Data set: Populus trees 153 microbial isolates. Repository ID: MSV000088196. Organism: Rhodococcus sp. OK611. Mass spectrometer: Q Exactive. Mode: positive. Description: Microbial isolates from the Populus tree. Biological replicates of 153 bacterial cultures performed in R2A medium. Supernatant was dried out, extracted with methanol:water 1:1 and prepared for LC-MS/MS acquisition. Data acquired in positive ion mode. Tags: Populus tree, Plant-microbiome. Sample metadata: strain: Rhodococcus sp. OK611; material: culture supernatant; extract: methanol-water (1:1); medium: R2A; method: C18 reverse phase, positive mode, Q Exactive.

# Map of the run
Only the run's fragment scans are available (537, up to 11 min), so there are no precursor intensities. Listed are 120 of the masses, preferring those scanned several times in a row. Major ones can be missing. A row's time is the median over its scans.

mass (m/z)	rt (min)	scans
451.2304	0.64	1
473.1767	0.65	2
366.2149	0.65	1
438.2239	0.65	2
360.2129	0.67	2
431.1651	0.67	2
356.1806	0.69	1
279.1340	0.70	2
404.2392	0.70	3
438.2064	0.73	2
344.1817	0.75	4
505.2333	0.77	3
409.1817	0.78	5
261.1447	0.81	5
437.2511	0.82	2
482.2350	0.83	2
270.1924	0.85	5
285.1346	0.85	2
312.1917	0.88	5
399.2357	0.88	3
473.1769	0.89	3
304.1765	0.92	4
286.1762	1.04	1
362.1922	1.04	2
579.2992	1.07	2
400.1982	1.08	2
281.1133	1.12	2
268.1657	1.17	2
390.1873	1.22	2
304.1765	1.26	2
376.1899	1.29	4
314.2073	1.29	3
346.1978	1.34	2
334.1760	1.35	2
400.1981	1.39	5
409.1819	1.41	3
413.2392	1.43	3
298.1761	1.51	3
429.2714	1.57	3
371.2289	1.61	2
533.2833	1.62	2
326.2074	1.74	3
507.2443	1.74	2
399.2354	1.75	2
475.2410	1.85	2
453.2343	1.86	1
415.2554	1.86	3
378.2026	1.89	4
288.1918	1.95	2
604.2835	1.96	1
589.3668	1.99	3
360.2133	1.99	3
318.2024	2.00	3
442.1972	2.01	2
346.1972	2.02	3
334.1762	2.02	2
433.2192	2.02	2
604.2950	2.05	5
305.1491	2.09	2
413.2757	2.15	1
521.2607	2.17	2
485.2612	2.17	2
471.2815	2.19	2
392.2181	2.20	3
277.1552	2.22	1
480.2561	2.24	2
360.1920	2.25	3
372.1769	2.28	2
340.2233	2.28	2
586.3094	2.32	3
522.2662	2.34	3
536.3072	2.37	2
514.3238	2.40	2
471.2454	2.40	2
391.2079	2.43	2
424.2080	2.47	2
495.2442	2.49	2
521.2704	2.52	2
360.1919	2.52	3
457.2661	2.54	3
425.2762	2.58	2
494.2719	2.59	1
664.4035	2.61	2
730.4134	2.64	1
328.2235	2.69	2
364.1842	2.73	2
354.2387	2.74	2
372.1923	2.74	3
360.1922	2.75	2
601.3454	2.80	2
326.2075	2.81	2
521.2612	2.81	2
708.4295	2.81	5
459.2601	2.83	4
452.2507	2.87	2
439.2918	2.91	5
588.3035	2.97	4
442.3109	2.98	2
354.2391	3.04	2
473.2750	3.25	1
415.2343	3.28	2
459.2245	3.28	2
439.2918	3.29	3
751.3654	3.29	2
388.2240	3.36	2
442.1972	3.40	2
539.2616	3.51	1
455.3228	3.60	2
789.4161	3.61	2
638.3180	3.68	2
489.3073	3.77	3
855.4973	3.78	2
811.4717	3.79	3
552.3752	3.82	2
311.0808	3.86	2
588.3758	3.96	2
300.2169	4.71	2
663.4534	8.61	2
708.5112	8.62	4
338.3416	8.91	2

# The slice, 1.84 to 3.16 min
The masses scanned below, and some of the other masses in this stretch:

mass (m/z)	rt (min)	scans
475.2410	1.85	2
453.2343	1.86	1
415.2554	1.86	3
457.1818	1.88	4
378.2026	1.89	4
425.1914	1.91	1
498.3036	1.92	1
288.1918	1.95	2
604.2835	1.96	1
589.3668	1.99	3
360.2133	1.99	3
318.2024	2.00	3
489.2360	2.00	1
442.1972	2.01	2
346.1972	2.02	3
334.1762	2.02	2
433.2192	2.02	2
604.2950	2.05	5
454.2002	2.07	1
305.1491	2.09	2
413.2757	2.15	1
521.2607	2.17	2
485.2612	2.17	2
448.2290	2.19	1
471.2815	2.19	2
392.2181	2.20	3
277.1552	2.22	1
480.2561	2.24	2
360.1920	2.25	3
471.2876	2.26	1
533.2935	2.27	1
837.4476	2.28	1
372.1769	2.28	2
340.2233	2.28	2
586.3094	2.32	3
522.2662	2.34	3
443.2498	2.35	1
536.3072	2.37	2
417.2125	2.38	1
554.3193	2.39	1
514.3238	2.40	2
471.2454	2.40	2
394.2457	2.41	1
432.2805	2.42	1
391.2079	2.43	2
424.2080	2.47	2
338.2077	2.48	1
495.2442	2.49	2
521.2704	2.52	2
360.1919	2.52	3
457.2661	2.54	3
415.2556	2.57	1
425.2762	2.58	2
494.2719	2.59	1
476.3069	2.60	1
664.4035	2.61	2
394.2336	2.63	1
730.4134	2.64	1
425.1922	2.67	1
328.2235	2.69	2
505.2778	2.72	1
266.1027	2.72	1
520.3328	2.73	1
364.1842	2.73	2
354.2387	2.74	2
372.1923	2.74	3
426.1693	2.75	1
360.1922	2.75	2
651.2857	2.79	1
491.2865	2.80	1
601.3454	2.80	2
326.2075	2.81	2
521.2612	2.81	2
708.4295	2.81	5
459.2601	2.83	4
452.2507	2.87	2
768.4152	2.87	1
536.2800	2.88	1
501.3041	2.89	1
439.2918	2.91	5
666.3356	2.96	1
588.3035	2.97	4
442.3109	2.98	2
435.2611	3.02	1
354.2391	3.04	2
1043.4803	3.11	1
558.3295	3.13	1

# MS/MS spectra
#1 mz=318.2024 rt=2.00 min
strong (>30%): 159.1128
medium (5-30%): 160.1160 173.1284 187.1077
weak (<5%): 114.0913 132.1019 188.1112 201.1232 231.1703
C14H28N3O5+; most likely C14H27N3O5 as [M+H]+. No structure assigned. Likely class: Carboxylic acids and derivatives.
Peaks:
  132.1019 C6H14NO2+ loss of C8H14N2O3
  159.1128 C7H15N2O2+ loss of C7H13NO3
  173.1284 C8H17N2O2+ loss of C6H11NO3
  187.1077 C8H15N2O3+ loss of C6H13NO2
Ranked candidates for C14H27N3O5 [M+H]+:
  Ser-Val-Leu, CC(C)CC(NC(=O)C(NC(=O)C(N)CO)C(C)C)C(=O)O: 0.25
  Ser-Val-Ile, CCC(C)C(NC(=O)C(NC(=O)C(N)CO)C(C)C)C(=O)O: 0.12
  something else: 0.63

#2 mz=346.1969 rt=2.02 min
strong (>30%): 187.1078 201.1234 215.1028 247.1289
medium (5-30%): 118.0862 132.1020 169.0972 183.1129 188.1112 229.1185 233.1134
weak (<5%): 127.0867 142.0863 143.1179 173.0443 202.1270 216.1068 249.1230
[M+H]+ of C15H27N3O6; a weak lead is Ile-Asp-Val, CCC(C)C(N)C(=O)NC(CC(=O)O)C(=O)NC(C(=O)O)C(C)C or something close to it. Likely class: Polypeptides.
Peaks:
  118.0862 C5H12NO2+
  132.1020 C6H14NO2+
  143.1179 C7H15N2O+
  169.0972 C8H13N2O2+ loss of C7H15NO4
  183.1129 C9H15N2O2+ loss of C6H13NO4
  187.1078 C8H15N2O3+ loss of C7H13NO3
  201.1234 C9H17N2O3+ loss of C6H11NO3
  215.1028 C9H15N2O4+ loss of C6H13NO2
  229.1185 C10H17N2O4+ loss of C5H11NO2
  233.1134 C9H17N2O5+ loss of C6H11NO
  247.1289 C10H19N2O5+ loss of C5H9NO
  249.1230 C13H17N2O3+

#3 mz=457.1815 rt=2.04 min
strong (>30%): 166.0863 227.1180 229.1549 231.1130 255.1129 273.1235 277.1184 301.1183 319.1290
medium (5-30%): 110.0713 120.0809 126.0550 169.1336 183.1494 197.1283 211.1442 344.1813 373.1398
C20H29N2O10+; most likely C20H28N2O10 as [M+H]+. No structure assigned. This scan alone may not settle the call.
Peaks:
  126.0550 C6H8NO2+
  166.0863 C9H12NO2+
  169.1336 C9H17N2O+
  183.1494 C10H19N2O+
  197.1283 C10H17N2O2+
  211.1442 C11H19N2O2+
  227.1180 C14H15N2O+
  229.1549 C11H21N2O3+
  231.1130 C13H15N2O2+
  273.1235 C15H17N2O3+ loss of C5H12O7
  277.1184 C14H17N2O4+ loss of C6H12O6
  319.1290 C16H19N2O5+ loss of C4H10O5
  373.1398 C19H21N2O6+

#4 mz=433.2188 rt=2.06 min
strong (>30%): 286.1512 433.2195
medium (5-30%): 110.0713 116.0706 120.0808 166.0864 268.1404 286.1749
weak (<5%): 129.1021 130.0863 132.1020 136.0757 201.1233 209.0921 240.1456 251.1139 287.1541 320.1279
C20H29N6O5+; most likely C20H28N6O5 as [M+H]+. No structure assigned.
Peaks:
  110.0713 C5H8N3+
  116.0706 C5H10NO2+
  129.1021 C6H13N2O+
  130.0863 C6H12NO2+
  132.1020 C6H14NO2+
  136.0757 C8H10NO+
  166.0864 C9H12NO2+
  201.1233 C9H17N2O3+
  209.0921 C10H13N2O3+
  240.1456 C10H18N5O2+ loss of C10H11NO3
  251.1139 C11H15N4O3+ loss of C9H14N2O2
  268.1404 C11H18N5O3+ loss of C9H11NO2
  286.1512 C11H20N5O4+ loss of C9H9NO
  286.1749 C11H22N6O3+•
  433.2195 precursor

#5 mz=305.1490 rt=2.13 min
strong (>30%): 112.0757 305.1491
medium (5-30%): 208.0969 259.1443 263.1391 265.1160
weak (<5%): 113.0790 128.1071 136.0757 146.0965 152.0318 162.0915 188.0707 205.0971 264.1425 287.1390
C16H21N2O4+; most likely C16H20N2O4 as [M+H]+. No structure assigned.
Peaks:
  112.0757 C6H10NO+ loss of C10H11NO3
  208.0969 C11H14NO3+ loss of C5H7NO
  259.1443 C15H19N2O2+ loss of CH2O2
  263.1391 C14H19N2O3+ loss of C2H2O
  305.1491 precursor
Ranked candidates for C16H20N2O4 [M+H]+:
  CC(=O)N1CCCC1C(=O)NC(Cc1ccccc1)C(=O)O: 0.22
  something else: 0.78

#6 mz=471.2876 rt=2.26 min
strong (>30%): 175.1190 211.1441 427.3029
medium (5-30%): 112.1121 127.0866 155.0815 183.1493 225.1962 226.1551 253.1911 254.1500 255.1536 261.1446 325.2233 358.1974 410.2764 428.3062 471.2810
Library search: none. No formula scored well. By mass alone: 155.0815 C7H11N2O2+, 127.0866 C6H11N2O+, 112.1121 C7H14N+.

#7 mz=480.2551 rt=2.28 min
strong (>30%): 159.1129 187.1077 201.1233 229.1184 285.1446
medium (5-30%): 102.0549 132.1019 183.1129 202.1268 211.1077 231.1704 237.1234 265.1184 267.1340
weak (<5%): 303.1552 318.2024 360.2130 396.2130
C20H38N3O10+; most likely C20H37N3O10 as [M+H]+. No structure assigned.
Peaks:
  102.0549 C4H8NO2+
  132.1019 C6H14NO2+
  159.1129 C7H15N2O2+
  183.1129 C9H15N2O2+
  187.1077 C8H15N2O3+
  201.1233 C9H17N2O3+
  211.1077 C10H15N2O3+
  229.1184 C10H17N2O4+
  231.1704 C11H23N2O3+
  237.1234 C12H17N2O3+
  285.1446 C13H21N2O5+ loss of C7H17NO5
  303.1552 C13H23N2O6+ loss of C7H15NO4
  318.2024 C14H28N3O5+ loss of C6H10O5
  360.2130 C16H30N3O6+ loss of C4H8O4
  396.2130 C19H30N3O6+

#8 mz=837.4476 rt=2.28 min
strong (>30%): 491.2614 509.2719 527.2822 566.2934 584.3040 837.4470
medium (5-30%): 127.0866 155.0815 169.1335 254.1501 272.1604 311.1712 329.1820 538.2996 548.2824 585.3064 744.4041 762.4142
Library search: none. No formula scored well. Neutral losses: C2H5NO2 to 762.4142. By mass alone: 169.1335 C9H17N2O+, 155.0815 C7H11N2O2+, 127.0866 C6H11N2O+.

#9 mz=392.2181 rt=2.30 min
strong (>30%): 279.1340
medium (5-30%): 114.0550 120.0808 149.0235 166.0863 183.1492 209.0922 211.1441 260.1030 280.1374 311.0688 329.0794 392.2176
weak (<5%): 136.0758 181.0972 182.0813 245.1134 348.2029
[M+H]+ of C20H29N3O5; a weak lead is Ile-Pro-Tyr, CCC(C)C(N)C(=O)N1CCCC1C(=O)NC(Cc1ccc(O)cc1)C(=O)O or something close to it.
Peaks:
  114.0550 C5H8NO2+
  136.0758 C8H10NO+
  149.0235 C8H5O3+
  166.0863 C9H12NO2+
  181.0972 C9H13N2O2+
  182.0813 C9H12NO3+
  183.1492 C10H19N2O+
  209.0922 C10H13N2O3+ loss of C10H17NO2
  211.1441 C11H19N2O2+ loss of C9H11NO3
  260.1030 C13H14N3O3+ loss of C7H16O2
  279.1340 C14H19N2O4+ loss of C6H11NO
  392.2176 precursor

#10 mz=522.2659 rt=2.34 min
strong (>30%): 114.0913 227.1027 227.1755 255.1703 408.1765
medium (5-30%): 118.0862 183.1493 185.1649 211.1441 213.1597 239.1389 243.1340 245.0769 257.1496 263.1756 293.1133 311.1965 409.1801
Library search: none. No formula scored well. By mass alone: 118.0862 C5H12NO2+, 114.0913 C6H12NO+.

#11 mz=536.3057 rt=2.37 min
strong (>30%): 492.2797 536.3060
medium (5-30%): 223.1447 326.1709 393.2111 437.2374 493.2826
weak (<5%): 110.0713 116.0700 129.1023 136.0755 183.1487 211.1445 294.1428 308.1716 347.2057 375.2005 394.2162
Best ion formula, uncertain: C24H43N5NaO7+.
Peaks:
  110.0713 C5H8N3+
  223.1447 C12H19N2O2+
  294.1428 C12H21N3NaO4+
  326.1709 C15H24N3O5+
  393.2111 C17H30N4NaO5+ loss of C7H13NO2
  437.2374 C19H34N4NaO6+ loss of C5H9NO
  492.2797 C22H39N5NaO6+ loss of C2H4O
  536.3060 precursor

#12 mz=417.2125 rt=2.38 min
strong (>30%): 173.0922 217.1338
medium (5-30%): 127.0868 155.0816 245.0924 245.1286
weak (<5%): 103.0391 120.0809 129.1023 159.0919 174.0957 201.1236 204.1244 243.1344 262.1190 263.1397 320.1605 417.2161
[M+H]+ of C21H28N4O5; a weak lead is O=C(O)CNC(=O)C1CCCN1C(=O)C(Cc1ccccc1)NC(=O)C1CCCN1 or something close to it.
Peaks:
  103.0391 C4H7O3+
  127.0868 C6H11N2O+
  129.1023 C6H13N2O+
  155.0816 C7H11N2O2+
  159.0919 C10H11N2+
  173.0922 C7H13N2O3+
  217.1338 C13H17N2O+
  245.0924 C13H13N2O3+ loss of C8H16N2O2
  245.1286 C14H17N2O2+ loss of C7H12N2O3
  417.2161 precursor

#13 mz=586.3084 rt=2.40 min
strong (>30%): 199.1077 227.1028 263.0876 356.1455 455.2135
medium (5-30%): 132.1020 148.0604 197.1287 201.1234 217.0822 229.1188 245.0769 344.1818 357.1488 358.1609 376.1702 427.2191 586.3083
C26H44N5O10+; most likely C26H43N5O10 as [M+H]+. No structure assigned.
Peaks:
  132.1020 C6H14NO2+
  148.0604 C5H10NO4+
  197.1287 C10H17N2O2+
  199.1077 C9H15N2O3+
  201.1234 C9H17N2O3+
  217.0822 C8H13N2O5+
  227.1028 C10H15N2O4+
  229.1188 C10H17N2O4+
  245.0769 C9H13N2O6+
  263.0876 C9H15N2O7+
  344.1818 C15H26N3O6+
  356.1455 C15H22N3O7+
  358.1609 C15H24N3O7+
  427.2191 C19H31N4O7+ loss of C7H13NO3
  455.2135 C20H31N4O8+ loss of C6H13NO2
  586.3083 precursor

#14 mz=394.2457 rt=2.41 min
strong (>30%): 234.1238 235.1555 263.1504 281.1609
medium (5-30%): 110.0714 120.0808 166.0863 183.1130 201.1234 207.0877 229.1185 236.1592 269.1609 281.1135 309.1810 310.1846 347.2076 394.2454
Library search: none. Formula candidates: C19H32N5O4+ 0.81. Top candidate: [M+H]+ of C19H31N5O4. Assuming C19H32N5O4+: peaks explained: 347.2076 C18H27N4O3+, 309.1810 C16H25N2O4+, 281.1609 C13H21N4O3+, 269.1609 C12H21N4O3+, 263.1504 C13H19N4O2+, 235.1555 C12H19N4O+, 234.1238 C12H16N3O2+, 229.1185 C10H17N2O4+, 207.0877 C9H11N4O2+, 201.1234 C9H17N2O3+, 183.1130 C9H15N2O2+, 166.0863 C9H12NO2+, 110.0714 C5H8N3+.

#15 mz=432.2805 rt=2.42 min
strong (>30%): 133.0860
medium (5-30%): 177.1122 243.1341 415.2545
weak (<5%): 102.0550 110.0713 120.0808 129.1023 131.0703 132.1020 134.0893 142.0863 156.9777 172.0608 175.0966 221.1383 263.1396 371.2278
Likely Nonaethylene glycol, OCCOCCOCCOCCOCCOCCOCCOCCOCCO (C18H38O10, [M+NH4]+).
Peaks:
  133.0860 C6H13O3+ from *CCOCCOCCO
  177.1122 C8H17O4+ from *CCOCCOCCOCCO
  415.2545 C18H39O10+ loss of NH3
Ranked candidates for C18H38O10 [M+NH4]+:
  Nonaethylene glycol, OCCOCCOCCOCCOCCOCCOCCOCCOCCO: 0.88
  something else: 0.12

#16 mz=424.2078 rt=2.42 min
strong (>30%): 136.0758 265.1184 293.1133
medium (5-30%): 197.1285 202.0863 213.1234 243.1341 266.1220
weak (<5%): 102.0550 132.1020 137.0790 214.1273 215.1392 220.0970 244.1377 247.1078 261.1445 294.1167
[M+H]+ of C20H29N3O7; a weak lead is Tyr-Leu-Glu, CC(C)CC(NC(=O)C(N)Cc1ccc(O)cc1)C(=O)NC(CCC(=O)O)C(=O)O or something close to it.
Peaks:
  102.0550 C4H8NO2+
  132.1020 C6H14NO2+
  136.0758 C8H10NO+
  197.1285 C10H17N2O2+
  202.0863 C12H12NO2+
  213.1234 C10H17N2O3+
  243.1341 C11H19N2O4+ loss of C9H11NO3
  247.1078 C13H15N2O3+ loss of C7H15NO4
  265.1184 C13H17N2O4+ loss of C7H13NO3
  293.1133 C14H17N2O5+ loss of C6H13NO2

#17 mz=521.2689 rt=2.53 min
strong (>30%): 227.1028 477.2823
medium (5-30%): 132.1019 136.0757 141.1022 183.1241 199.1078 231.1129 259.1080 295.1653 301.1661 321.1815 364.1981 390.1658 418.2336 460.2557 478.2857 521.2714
Best ion formula, uncertain: C23H41N2O11+. This scan alone may not settle the call.
Peaks:
  132.1019 C6H14NO2+
  136.0757 C8H10NO+
  141.1022 C7H13N2O+
  199.1078 C9H15N2O3+
  227.1028 C10H15N2O4+
  231.1129 C13H15N2O2+
  259.1080 C14H15N2O3+
  295.1653 C15H23N2O4+
  364.1981 C16H30NO8+ loss of C7H11NO3
  460.2557 C22H38NO9+ loss of CH3NO2
  477.2823 C22H41N2O9+ loss of CO2
  521.2714 precursor

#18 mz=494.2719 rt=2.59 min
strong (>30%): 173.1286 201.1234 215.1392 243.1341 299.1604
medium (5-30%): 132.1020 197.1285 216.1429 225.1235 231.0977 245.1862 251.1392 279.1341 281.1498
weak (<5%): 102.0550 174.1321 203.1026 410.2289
C21H40N3O10+; most likely C21H39N3O10 as [M+H]+. No structure assigned.
Peaks:
  102.0550 C4H8NO2+
  132.1020 C6H14NO2+
  173.1286 C8H17N2O2+
  197.1285 C10H17N2O2+
  201.1234 C9H17N2O3+
  215.1392 C10H19N2O3+
  225.1235 C11H17N2O3+
  231.0977 C9H15N2O5+
  243.1341 C11H19N2O4+
  245.1862 C12H25N2O3+
  251.1392 C13H19N2O3+
  299.1604 C14H23N2O5+ loss of C7H17NO5

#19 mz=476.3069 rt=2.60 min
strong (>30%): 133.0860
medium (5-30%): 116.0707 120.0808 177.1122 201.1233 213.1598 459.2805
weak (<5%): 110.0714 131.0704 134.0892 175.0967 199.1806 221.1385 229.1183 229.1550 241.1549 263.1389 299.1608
[M+NH4]+ of C20H42O11; probably decaethylene glycol, OCCOCCOCCOCCOCCOCCOCCOCCOCCOCCO or a near isomer.
Peaks:
  131.0704 C6H11O3+
  133.0860 C6H13O3+
  177.1122 C8H17O4+
  459.2805 C20H43O11+ loss of NH3
Ranked candidates for C20H42O11 [M+NH4]+:
  decaethylene glycol, OCCOCCOCCOCCOCCOCCOCCOCCOCCOCCO: 0.37
  something else: 0.63

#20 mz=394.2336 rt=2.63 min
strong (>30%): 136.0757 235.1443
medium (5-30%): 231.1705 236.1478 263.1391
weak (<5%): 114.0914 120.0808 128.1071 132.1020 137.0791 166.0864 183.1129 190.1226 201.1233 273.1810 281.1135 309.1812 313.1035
C20H32N3O5+; most likely C20H31N3O5 as [M+H]+. No structure assigned.
Peaks:
  114.0914 C6H12NO+
  136.0757 C8H10NO+
  231.1705 C11H23N2O3+ loss of C9H9NO2
  235.1443 C13H19N2O2+ loss of C7H13NO3
  263.1391 C14H19N2O3+ loss of C6H13NO2
  273.1810 C13H25N2O4+ loss of C7H7NO
Ranked candidates for C20H31N3O5 [M+H]+:
  Tyr-Val-Leu, CC(C)CC(NC(=O)C(NC(=O)C(N)Cc1ccc(O)cc1)C(C)C)C(=O)O: 0.11
  Tyr-Val-Ile, CCC(C)C(NC(=O)C(NC(=O)C(N)Cc1ccc(O)cc1)C(C)C)C(=O)O: 0.07
  something else: 0.82

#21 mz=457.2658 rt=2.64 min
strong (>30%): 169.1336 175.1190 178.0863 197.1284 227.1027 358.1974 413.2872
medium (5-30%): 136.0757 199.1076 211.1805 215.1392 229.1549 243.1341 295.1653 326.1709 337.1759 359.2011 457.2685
C21H37N4O7+; most likely C21H36N4O7 as [M+H]+. No structure assigned.
Peaks:
  136.0757 C8H10NO+
  169.1336 C9H17N2O+
  175.1190 C6H15N4O2+
  178.0863 C10H12NO2+
  197.1284 C10H17N2O2+
  199.1076 C9H15N2O3+
  211.1805 C12H23N2O+
  215.1392 C10H19N2O3+
  227.1027 C10H15N2O4+
  229.1549 C11H21N2O3+
  243.1341 C11H19N2O4+
  295.1653 C15H23N2O4+ loss of C6H14N2O3
  326.1709 C15H24N3O5+ loss of C6H13NO2
  337.1759 C17H25N2O5+ loss of C4H12N2O2
  358.1974 C16H28N3O6+ loss of C5H9NO
  457.2685 precursor

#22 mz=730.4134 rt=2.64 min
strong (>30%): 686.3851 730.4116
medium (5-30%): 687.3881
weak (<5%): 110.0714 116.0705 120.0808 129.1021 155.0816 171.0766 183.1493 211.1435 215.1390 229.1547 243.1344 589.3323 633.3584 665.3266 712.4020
[M+Na]+ of C34H57N7O9; probably CC(C)C(NC(=O)C(NC(=O)C1CCCN1C(=O)C(N)C(C)O)C(C)C)C(=O)NC(C(=O)N1CCCC1C(=O)N1CCCC1C(=O)O)C(C)C or a near isomer. This ion alone may not settle the call.
Peaks:
  110.0714 C5H8N3+
  589.3323 C27H46N6NaO7+ loss of C7H11NO2
  730.4116 precursor

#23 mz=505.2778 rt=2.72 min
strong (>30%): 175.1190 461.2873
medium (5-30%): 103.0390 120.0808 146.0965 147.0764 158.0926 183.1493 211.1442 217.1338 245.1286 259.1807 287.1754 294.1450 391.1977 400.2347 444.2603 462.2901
Best ion formula, uncertain: C24H37N6O6+.
Peaks:
  103.0390 C4H7O3+
  146.0965 C10H12N+
  147.0764 C5H11N2O3+
  158.0926 C6H12N3O2+
  175.1190 C6H15N4O2+
  183.1493 C10H19N2O+
  211.1442 C11H19N2O2+
  217.1338 C13H17N2O+
  245.1286 C14H17N2O2+
  259.1807 C16H23N2O+
  287.1754 C17H23N2O2+
  294.1450 C14H20N3O4+
  391.1977 C19H27N4O5+ loss of C5H10N2O
  400.2347 C21H30N5O3+ loss of C3H7NO3
  444.2603 C23H34N5O4+ loss of CH3NO2
  461.2873 C23H37N6O4+ loss of CO2

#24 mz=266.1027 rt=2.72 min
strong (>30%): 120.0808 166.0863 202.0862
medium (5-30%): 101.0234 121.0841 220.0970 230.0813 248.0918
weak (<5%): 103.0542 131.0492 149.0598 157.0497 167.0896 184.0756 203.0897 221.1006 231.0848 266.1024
Likely N-succinyl-phenylalanine, O=C(O)CCC(=O)NC(Cc1ccccc1)C(=O)O (C13H15NO5, [M+H]+). Likely class: Carboxylic acids and derivatives.
Peaks:
  101.0234 C4H5O3+ from *C(=O)CCC(=O)O
  166.0863 C9H12NO2+ from *NC(Cc1ccccc1)C(=O)O
  202.0862 C12H12NO2+ loss of CH2O2 + H2O
  220.0970 C12H14NO3+ loss of CH2O2
  230.0813 C13H12NO3+ loss of 2 H2O
  248.0918 C13H14NO4+ loss of H2O
  266.1024 precursor
Ranked candidates for C13H15NO5 [M+H]+:
  N-succinyl-phenylalanine, O=C(O)CCC(=O)NC(Cc1ccccc1)C(=O)O: 0.74
  something else: 0.26

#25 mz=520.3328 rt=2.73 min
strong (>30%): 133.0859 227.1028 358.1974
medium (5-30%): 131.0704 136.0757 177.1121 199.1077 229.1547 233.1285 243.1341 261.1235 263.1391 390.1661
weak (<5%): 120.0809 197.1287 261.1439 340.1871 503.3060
[M+NH4]+ of C22H46O12; probably undecaethylene glycol, OCCOCCOCCOCCOCCOCCOCCOCCOCCOCCOCCO or a near isomer. Some main peaks are unassigned, so the spectrum may be mixed.

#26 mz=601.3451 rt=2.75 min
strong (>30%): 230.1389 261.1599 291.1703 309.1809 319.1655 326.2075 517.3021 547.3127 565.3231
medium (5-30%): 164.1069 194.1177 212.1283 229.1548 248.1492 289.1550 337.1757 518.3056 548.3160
C28H49N4O10+; most likely C28H48N4O10 as [M+H]+. No structure assigned.
Peaks:
  164.1069 C10H14NO+
  194.1177 C11H16NO2+
  212.1283 C11H18NO3+
  229.1548 C11H21N2O3+
  230.1389 C11H20NO4+
  248.1492 C11H22NO5+
  261.1599 C15H21N2O2+
  289.1550 C16H21N2O3+
  291.1703 C16H23N2O3+
  309.1809 C16H25N2O4+
  319.1655 C17H23N2O4+
  326.2075 C16H28N3O4+
  337.1757 C17H25N2O5+
  547.3127 C28H43N4O7+ loss of 3 H2O
  565.3231 C28H45N4O8+ loss of 2 H2O

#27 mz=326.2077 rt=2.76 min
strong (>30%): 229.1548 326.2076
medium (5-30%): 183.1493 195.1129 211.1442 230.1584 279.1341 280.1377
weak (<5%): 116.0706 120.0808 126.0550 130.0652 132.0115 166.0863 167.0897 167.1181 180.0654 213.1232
C16H28N3O4+; most likely C16H27N3O4 as [M+H]+. No structure assigned. Likely class: Polypeptides.
Peaks:
  126.0550 C6H8NO2+
  183.1493 C10H19N2O+ loss of C6H9NO3
  195.1129 C10H15N2O2+ loss of C6H13NO2
  211.1442 C11H19N2O2+ loss of C5H9NO2
  229.1548 C11H21N2O3+ loss of C5H7NO
  326.2076 precursor
Ranked candidates for C16H27N3O4 [M+H]+:
  Pro-Ile-Pro, CCC(C)C(NC(=O)C1CCCN1)C(=O)N1CCCC1C(=O)O: 0.20
  Pro-Pro-Ile, CCC(C)C(NC(=O)C1CCCN1C(=O)C1CCCN1)C(=O)O: 0.11
  Pro-Leu-Pro, CC(C)CC(NC(=O)C1CCCN1)C(=O)N1CCCC1C(=O)O: 0.08
  Pro-Pro-Leu, CC(C)CC(NC(=O)C1CCCN1C(=O)C1CCCN1)C(=O)O: 0.05
  something else: 0.56

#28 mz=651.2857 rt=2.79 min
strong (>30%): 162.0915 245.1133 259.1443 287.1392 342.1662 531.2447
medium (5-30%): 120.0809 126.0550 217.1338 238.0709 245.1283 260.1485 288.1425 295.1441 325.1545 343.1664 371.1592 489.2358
Best ion formula, uncertain: C30H43N4O12+.
Peaks:
  126.0550 C6H8NO2+
  162.0915 C10H12NO+
  217.1338 C13H17N2O+
  238.0709 C11H12NO5+
  245.1133 C10H17N2O5+
  245.1283 C14H17N2O2+
  259.1443 C15H19N2O2+
  287.1392 C16H19N2O3+
  295.1441 C18H19N2O2+
  325.1545 C19H21N2O3+
  342.1662 C15H24N3O6+
  343.1664 C19H23N2O4+
  371.1592 C20H23N2O5+
  489.2358 C24H33N4O7+ loss of C6H10O5

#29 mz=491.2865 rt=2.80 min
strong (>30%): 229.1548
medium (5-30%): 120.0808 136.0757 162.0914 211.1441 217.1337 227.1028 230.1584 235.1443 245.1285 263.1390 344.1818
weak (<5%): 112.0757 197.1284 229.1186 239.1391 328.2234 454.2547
C25H39N4O6+; most likely C25H38N4O6 as [M+H]+. No structure assigned.
Peaks:
  112.0757 C6H10NO+
  136.0757 C8H10NO+
  162.0914 C10H12NO+
  211.1441 C11H19N2O2+
  217.1337 C13H17N2O+
  227.1028 C10H15N2O4+
  229.1548 C11H21N2O3+
  235.1443 C13H19N2O2+
  245.1285 C14H17N2O2+
  263.1390 C14H19N2O3+
  344.1818 C15H26N3O6+ loss of C10H13N

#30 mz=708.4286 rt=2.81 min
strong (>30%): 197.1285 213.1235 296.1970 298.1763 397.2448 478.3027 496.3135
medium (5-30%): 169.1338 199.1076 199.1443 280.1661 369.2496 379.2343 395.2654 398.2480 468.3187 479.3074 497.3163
[M+H]+ of C34H57N7O9; probably CC(C)C(NC(=O)C(NC(=O)C1CCCN1C(=O)C(N)C(C)O)C(C)C)C(=O)NC(C(=O)N1CCCC1C(=O)N1CCCC1C(=O)O)C(C)C or a near isomer. Likely class: Polypeptides.
Peaks:
  169.1338 C9H17N2O+
  197.1285 C10H17N2O2+
  199.1076 C9H15N2O3+
  199.1443 C10H19N2O2+
  213.1235 C10H17N2O3+
  280.1661 C14H22N3O3+
  296.1970 C15H26N3O3+
  298.1763 C14H24N3O4+
  496.3135 C24H42N5O6+

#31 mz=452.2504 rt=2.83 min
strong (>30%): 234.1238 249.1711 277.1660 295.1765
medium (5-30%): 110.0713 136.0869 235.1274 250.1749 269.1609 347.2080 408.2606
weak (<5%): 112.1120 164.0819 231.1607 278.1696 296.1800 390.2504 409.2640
Best ion formula, uncertain: C21H34N5O6+.
Peaks:
  110.0713 C5H8N3+
  136.0869 C7H10N3+
  164.0819 C8H10N3O+
  234.1238 C12H16N3O2+
  249.1711 C13H21N4O+
  269.1609 C12H21N4O3+ loss of C9H13NO3
  277.1660 C14H21N4O2+ loss of C7H13NO4
  295.1765 C14H23N4O3+ loss of C7H11NO3
  347.2080 C18H27N4O3+ loss of C3H7NO3
  408.2606 C20H34N5O4+ loss of CO2

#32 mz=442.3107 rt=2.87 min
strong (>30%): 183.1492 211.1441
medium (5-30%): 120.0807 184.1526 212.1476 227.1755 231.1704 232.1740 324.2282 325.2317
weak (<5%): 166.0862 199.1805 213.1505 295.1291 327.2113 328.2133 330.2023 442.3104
Best ion formula, uncertain: C22H41N4O5+. What was isolated is the M+1 isotope of that ion.

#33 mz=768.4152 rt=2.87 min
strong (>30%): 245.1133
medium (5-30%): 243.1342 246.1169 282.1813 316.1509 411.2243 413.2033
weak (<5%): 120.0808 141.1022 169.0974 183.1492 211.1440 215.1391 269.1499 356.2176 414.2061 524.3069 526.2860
Best ion formula, uncertain: C35H58N7O12+.
Peaks:
  169.0974 C8H13N2O2+
  211.1440 C11H19N2O2+
  243.1342 C11H19N2O4+
  245.1133 C10H17N2O5+
  282.1813 C14H24N3O3+

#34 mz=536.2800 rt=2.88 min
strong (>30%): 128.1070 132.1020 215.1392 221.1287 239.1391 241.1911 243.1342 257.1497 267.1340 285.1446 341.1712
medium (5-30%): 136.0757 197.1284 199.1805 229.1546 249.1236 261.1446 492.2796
Best ion formula, uncertain: C23H42N3O11+. This scan alone may not settle the call.
Peaks:
  128.1070 C7H14NO+
  132.1020 C6H14NO2+
  136.0757 C8H10NO+
  197.1284 C10H17N2O2+
  199.1805 C11H23N2O+
  215.1392 C10H19N2O3+
  221.1287 C12H17N2O2+
  229.1546 C11H21N2O3+
  239.1391 C12H19N2O3+
  241.1911 C13H25N2O2+
  243.1342 C11H19N2O4+
  249.1236 C13H17N2O3+
  257.1497 C12H21N2O4+
  261.1446 C11H21N2O5+
  267.1340 C13H19N2O4+
  285.1446 C13H21N2O5+
  341.1712 C16H25N2O6+ loss of C7H17NO5

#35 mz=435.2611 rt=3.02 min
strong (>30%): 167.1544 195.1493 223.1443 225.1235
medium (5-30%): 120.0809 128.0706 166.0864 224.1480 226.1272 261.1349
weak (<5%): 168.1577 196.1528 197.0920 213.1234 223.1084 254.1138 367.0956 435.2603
C22H35N4O5+; most likely C22H34N4O5 as [M+H]+. No structure assigned.
Peaks:
  128.0706 C6H10NO2+
  166.0864 C9H12NO2+
  167.1544 C10H19N2+
  195.1493 C11H19N2O+
  197.0920 C9H13N2O3+
  223.1443 C12H19N2O2+
  225.1235 C11H17N2O3+
  261.1349 C13H17N4O2+ loss of C9H18O3
  435.2603 precursor

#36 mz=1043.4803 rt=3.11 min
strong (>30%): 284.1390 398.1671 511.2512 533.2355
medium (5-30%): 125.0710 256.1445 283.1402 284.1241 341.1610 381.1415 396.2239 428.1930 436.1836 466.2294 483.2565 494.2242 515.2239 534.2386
C50H71N6O18+; most likely C25H35N3O9 as [2M+H]+. No structure assigned. This ion alone may not settle the call.
Peaks:
  125.0710 C6H9N2O+
  256.1445 C15H18N3O+
  283.1402 C12H19N4O4+
  284.1241 C12H18N3O5+
  284.1390 C16H18N3O2+
  381.1415 C16H21N4O7+
  436.1836 C19H26N5O7+

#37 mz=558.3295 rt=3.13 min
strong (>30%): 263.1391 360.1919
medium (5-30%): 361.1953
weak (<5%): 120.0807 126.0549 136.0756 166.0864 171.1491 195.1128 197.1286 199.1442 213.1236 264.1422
[M+H]+ of C29H43N5O6; probably CC(C)C(N)C(=O)NC(C(=O)N1CCCC1C(=O)N1CCCC1C(=O)NC(Cc1ccccc1)C(=O)O)C(C)C or a near isomer. Likely class: Polypeptides.
Peaks:
  195.1128 C10H15N2O2+
  263.1391 C14H19N2O3+
  360.1919 C19H26N3O4+ loss of C10H18N2O2

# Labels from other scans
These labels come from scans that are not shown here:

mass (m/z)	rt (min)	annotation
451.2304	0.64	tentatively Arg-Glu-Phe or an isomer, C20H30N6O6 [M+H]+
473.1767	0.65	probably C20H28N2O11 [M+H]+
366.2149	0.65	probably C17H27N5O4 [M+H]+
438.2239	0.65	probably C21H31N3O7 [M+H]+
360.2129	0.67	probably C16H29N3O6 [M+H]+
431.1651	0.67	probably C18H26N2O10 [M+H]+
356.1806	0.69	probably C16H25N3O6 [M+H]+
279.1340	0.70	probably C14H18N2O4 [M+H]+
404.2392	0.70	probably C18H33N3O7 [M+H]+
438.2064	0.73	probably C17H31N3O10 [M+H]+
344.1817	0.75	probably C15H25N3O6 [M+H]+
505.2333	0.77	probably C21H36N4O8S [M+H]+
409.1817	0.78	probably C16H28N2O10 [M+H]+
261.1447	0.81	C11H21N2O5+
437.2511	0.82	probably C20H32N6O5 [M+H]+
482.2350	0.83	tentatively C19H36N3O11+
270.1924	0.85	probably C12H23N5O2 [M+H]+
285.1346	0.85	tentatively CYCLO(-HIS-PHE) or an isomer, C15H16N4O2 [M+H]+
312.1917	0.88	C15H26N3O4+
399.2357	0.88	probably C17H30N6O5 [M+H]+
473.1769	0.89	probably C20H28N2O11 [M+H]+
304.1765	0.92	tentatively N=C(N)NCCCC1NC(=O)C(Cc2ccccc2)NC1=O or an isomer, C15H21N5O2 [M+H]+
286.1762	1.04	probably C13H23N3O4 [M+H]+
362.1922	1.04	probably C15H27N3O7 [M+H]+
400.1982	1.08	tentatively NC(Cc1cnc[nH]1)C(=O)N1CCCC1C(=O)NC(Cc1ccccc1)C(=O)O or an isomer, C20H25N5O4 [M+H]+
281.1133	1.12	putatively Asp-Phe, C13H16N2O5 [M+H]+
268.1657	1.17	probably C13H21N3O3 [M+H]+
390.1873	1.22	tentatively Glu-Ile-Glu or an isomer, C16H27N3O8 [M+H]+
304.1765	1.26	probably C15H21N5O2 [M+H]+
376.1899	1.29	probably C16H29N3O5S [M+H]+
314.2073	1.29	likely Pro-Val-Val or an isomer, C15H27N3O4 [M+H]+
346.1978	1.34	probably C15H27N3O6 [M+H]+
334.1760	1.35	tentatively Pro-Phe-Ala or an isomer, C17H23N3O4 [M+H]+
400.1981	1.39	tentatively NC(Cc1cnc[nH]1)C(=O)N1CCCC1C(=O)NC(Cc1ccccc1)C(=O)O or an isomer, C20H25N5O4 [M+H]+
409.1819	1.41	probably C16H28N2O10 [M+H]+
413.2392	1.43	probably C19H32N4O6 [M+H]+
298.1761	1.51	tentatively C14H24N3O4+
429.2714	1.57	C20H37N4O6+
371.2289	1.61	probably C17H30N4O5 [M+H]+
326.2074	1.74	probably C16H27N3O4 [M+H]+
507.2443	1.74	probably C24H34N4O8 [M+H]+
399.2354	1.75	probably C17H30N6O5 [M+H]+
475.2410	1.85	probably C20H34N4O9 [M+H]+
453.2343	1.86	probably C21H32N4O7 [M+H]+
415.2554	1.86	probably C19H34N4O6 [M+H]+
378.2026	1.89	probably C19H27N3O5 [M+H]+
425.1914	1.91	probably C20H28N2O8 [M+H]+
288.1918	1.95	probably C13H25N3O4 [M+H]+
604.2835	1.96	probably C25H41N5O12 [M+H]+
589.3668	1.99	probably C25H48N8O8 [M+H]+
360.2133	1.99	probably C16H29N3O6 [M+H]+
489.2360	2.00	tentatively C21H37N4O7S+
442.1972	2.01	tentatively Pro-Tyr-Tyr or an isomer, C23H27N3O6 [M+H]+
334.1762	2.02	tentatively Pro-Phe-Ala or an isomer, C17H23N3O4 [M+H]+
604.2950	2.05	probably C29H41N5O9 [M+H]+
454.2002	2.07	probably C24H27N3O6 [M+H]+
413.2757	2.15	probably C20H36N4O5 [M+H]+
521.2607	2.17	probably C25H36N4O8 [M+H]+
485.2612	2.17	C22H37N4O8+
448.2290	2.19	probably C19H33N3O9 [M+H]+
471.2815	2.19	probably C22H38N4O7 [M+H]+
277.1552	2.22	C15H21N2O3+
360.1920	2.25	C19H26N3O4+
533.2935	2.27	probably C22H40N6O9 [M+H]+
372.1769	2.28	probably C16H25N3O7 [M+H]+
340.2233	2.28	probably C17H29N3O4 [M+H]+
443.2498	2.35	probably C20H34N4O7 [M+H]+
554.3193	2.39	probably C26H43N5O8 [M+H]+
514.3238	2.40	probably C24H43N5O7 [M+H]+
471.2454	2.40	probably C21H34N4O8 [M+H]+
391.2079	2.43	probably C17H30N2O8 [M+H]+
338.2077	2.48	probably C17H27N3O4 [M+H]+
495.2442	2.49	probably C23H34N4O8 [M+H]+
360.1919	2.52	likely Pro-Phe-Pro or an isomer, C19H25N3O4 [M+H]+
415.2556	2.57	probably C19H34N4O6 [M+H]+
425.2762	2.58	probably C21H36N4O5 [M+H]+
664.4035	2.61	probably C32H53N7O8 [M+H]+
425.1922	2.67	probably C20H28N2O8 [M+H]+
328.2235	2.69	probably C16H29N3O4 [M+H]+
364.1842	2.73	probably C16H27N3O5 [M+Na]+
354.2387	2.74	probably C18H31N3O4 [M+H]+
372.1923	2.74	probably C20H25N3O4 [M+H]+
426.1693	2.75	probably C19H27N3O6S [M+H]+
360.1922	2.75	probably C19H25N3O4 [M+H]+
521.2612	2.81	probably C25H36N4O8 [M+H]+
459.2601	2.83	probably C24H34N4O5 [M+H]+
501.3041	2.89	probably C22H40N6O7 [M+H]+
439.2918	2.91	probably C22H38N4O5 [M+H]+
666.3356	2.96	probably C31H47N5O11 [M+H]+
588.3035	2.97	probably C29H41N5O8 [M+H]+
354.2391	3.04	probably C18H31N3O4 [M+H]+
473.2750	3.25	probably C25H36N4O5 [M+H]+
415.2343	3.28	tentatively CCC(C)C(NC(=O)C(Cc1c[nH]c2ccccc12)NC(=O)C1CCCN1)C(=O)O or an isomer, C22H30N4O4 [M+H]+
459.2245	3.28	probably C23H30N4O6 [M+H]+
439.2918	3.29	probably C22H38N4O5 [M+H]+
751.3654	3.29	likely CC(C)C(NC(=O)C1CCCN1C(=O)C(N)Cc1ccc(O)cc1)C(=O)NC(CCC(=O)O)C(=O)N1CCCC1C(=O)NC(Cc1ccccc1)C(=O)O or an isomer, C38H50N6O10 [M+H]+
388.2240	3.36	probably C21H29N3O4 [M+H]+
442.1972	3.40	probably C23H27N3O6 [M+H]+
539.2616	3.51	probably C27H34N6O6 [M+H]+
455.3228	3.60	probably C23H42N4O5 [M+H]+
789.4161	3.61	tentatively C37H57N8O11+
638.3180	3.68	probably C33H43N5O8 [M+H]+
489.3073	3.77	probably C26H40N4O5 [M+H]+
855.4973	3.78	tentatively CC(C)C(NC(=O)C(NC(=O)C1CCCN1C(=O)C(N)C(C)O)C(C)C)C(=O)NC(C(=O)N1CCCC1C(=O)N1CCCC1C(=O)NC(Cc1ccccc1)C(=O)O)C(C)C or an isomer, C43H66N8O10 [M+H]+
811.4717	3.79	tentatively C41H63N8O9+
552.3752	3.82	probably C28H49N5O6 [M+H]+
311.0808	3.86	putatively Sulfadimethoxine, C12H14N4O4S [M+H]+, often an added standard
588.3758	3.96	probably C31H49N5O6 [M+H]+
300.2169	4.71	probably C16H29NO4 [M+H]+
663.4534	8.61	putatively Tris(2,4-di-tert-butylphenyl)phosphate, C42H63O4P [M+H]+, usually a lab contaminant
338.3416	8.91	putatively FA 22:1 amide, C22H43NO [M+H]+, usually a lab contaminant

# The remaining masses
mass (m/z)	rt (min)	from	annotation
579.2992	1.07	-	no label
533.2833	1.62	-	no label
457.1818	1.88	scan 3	probably C20H28N2O10 [M+H]+
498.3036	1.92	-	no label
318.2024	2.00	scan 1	probably C14H27N3O5 [M+H]+
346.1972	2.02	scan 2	tentatively Ile-Asp-Val or an isomer, C15H27N3O6 [M+H]+
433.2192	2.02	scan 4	probably C20H28N6O5 [M+H]+
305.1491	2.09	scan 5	probably C16H20N2O4 [M+H]+
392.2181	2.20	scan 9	tentatively Ile-Pro-Tyr or an isomer, C20H29N3O5 [M+H]+
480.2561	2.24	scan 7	probably C20H37N3O10 [M+H]+
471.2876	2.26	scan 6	no label
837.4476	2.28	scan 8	no label
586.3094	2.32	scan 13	probably C26H43N5O10 [M+H]+
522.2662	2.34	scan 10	no label
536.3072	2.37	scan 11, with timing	probably [M+Na]+ of the molecule that gives 514.3238 (C24H43N5O7)
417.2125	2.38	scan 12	tentatively O=C(O)CNC(=O)C1CCCN1C(=O)C(Cc1ccccc1)NC(=O)C1CCCN1 or an isomer, C21H28N4O5 [M+H]+
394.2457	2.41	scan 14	no label
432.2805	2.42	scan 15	likely Nonaethylene glycol, C18H38O10 [M+NH4]+, usually a lab contaminant
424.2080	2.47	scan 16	tentatively Tyr-Leu-Glu or an isomer, C20H29N3O7 [M+H]+
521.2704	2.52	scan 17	tentatively C23H41N2O11+
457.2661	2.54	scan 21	probably C21H36N4O7 [M+H]+
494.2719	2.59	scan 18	probably C21H39N3O10 [M+H]+
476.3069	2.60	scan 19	likely decaethylene glycol or an isomer, C20H42O11 [M+NH4]+, usually a lab contaminant
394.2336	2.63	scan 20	probably C20H31N3O5 [M+H]+
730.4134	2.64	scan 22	likely CC(C)C(NC(=O)C(NC(=O)C1CCCN1C(=O)C(N)C(C)O)C(C)C)C(=O)NC(C(=O)N1CCCC1C(=O)N1CCCC1C(=O)O)C(C)C or an isomer, C34H57N7O9 [M+Na]+
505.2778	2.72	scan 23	tentatively C24H37N6O6+
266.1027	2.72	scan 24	likely N-succinyl-phenylalanine, C13H15NO5 [M+H]+
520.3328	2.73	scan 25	likely undecaethylene glycol or an isomer, C22H46O12 [M+NH4]+ (the spectrum may be mixed), usually a lab contaminant
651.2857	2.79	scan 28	tentatively C30H43N4O12+
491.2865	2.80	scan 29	probably C25H38N4O6 [M+H]+
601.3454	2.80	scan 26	probably C28H48N4O10 [M+H]+
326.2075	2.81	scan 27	probably C16H27N3O4 [M+H]+
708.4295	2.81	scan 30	likely CC(C)C(NC(=O)C(NC(=O)C1CCCN1C(=O)C(N)C(C)O)C(C)C)C(=O)NC(C(=O)N1CCCC1C(=O)N1CCCC1C(=O)O)C(C)C or an isomer, C34H57N7O9 [M+H]+
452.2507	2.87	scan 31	tentatively C21H34N5O6+
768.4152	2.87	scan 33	tentatively C35H58N7O12+
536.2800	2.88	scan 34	tentatively C23H42N3O11+
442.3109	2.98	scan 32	perhaps an isotope peak of C22H41N4O5+
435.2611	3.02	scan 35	probably C22H34N4O5 [M+H]+
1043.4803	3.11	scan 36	probably C25H35N3O9 [2M+H]+
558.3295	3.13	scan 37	likely CC(C)C(N)C(=O)NC(C(=O)N1CCCC1C(=O)N1CCCC1C(=O)NC(Cc1ccccc1)C(=O)O)C(C)C or an isomer, C29H43N5O6 [M+H]+
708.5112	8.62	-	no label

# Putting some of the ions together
- At 2.40 min, 2 masses probably come from one molecule, C24H43N5O7: 514.3238 [M+H]+ and 536.3072 [M+Na]+.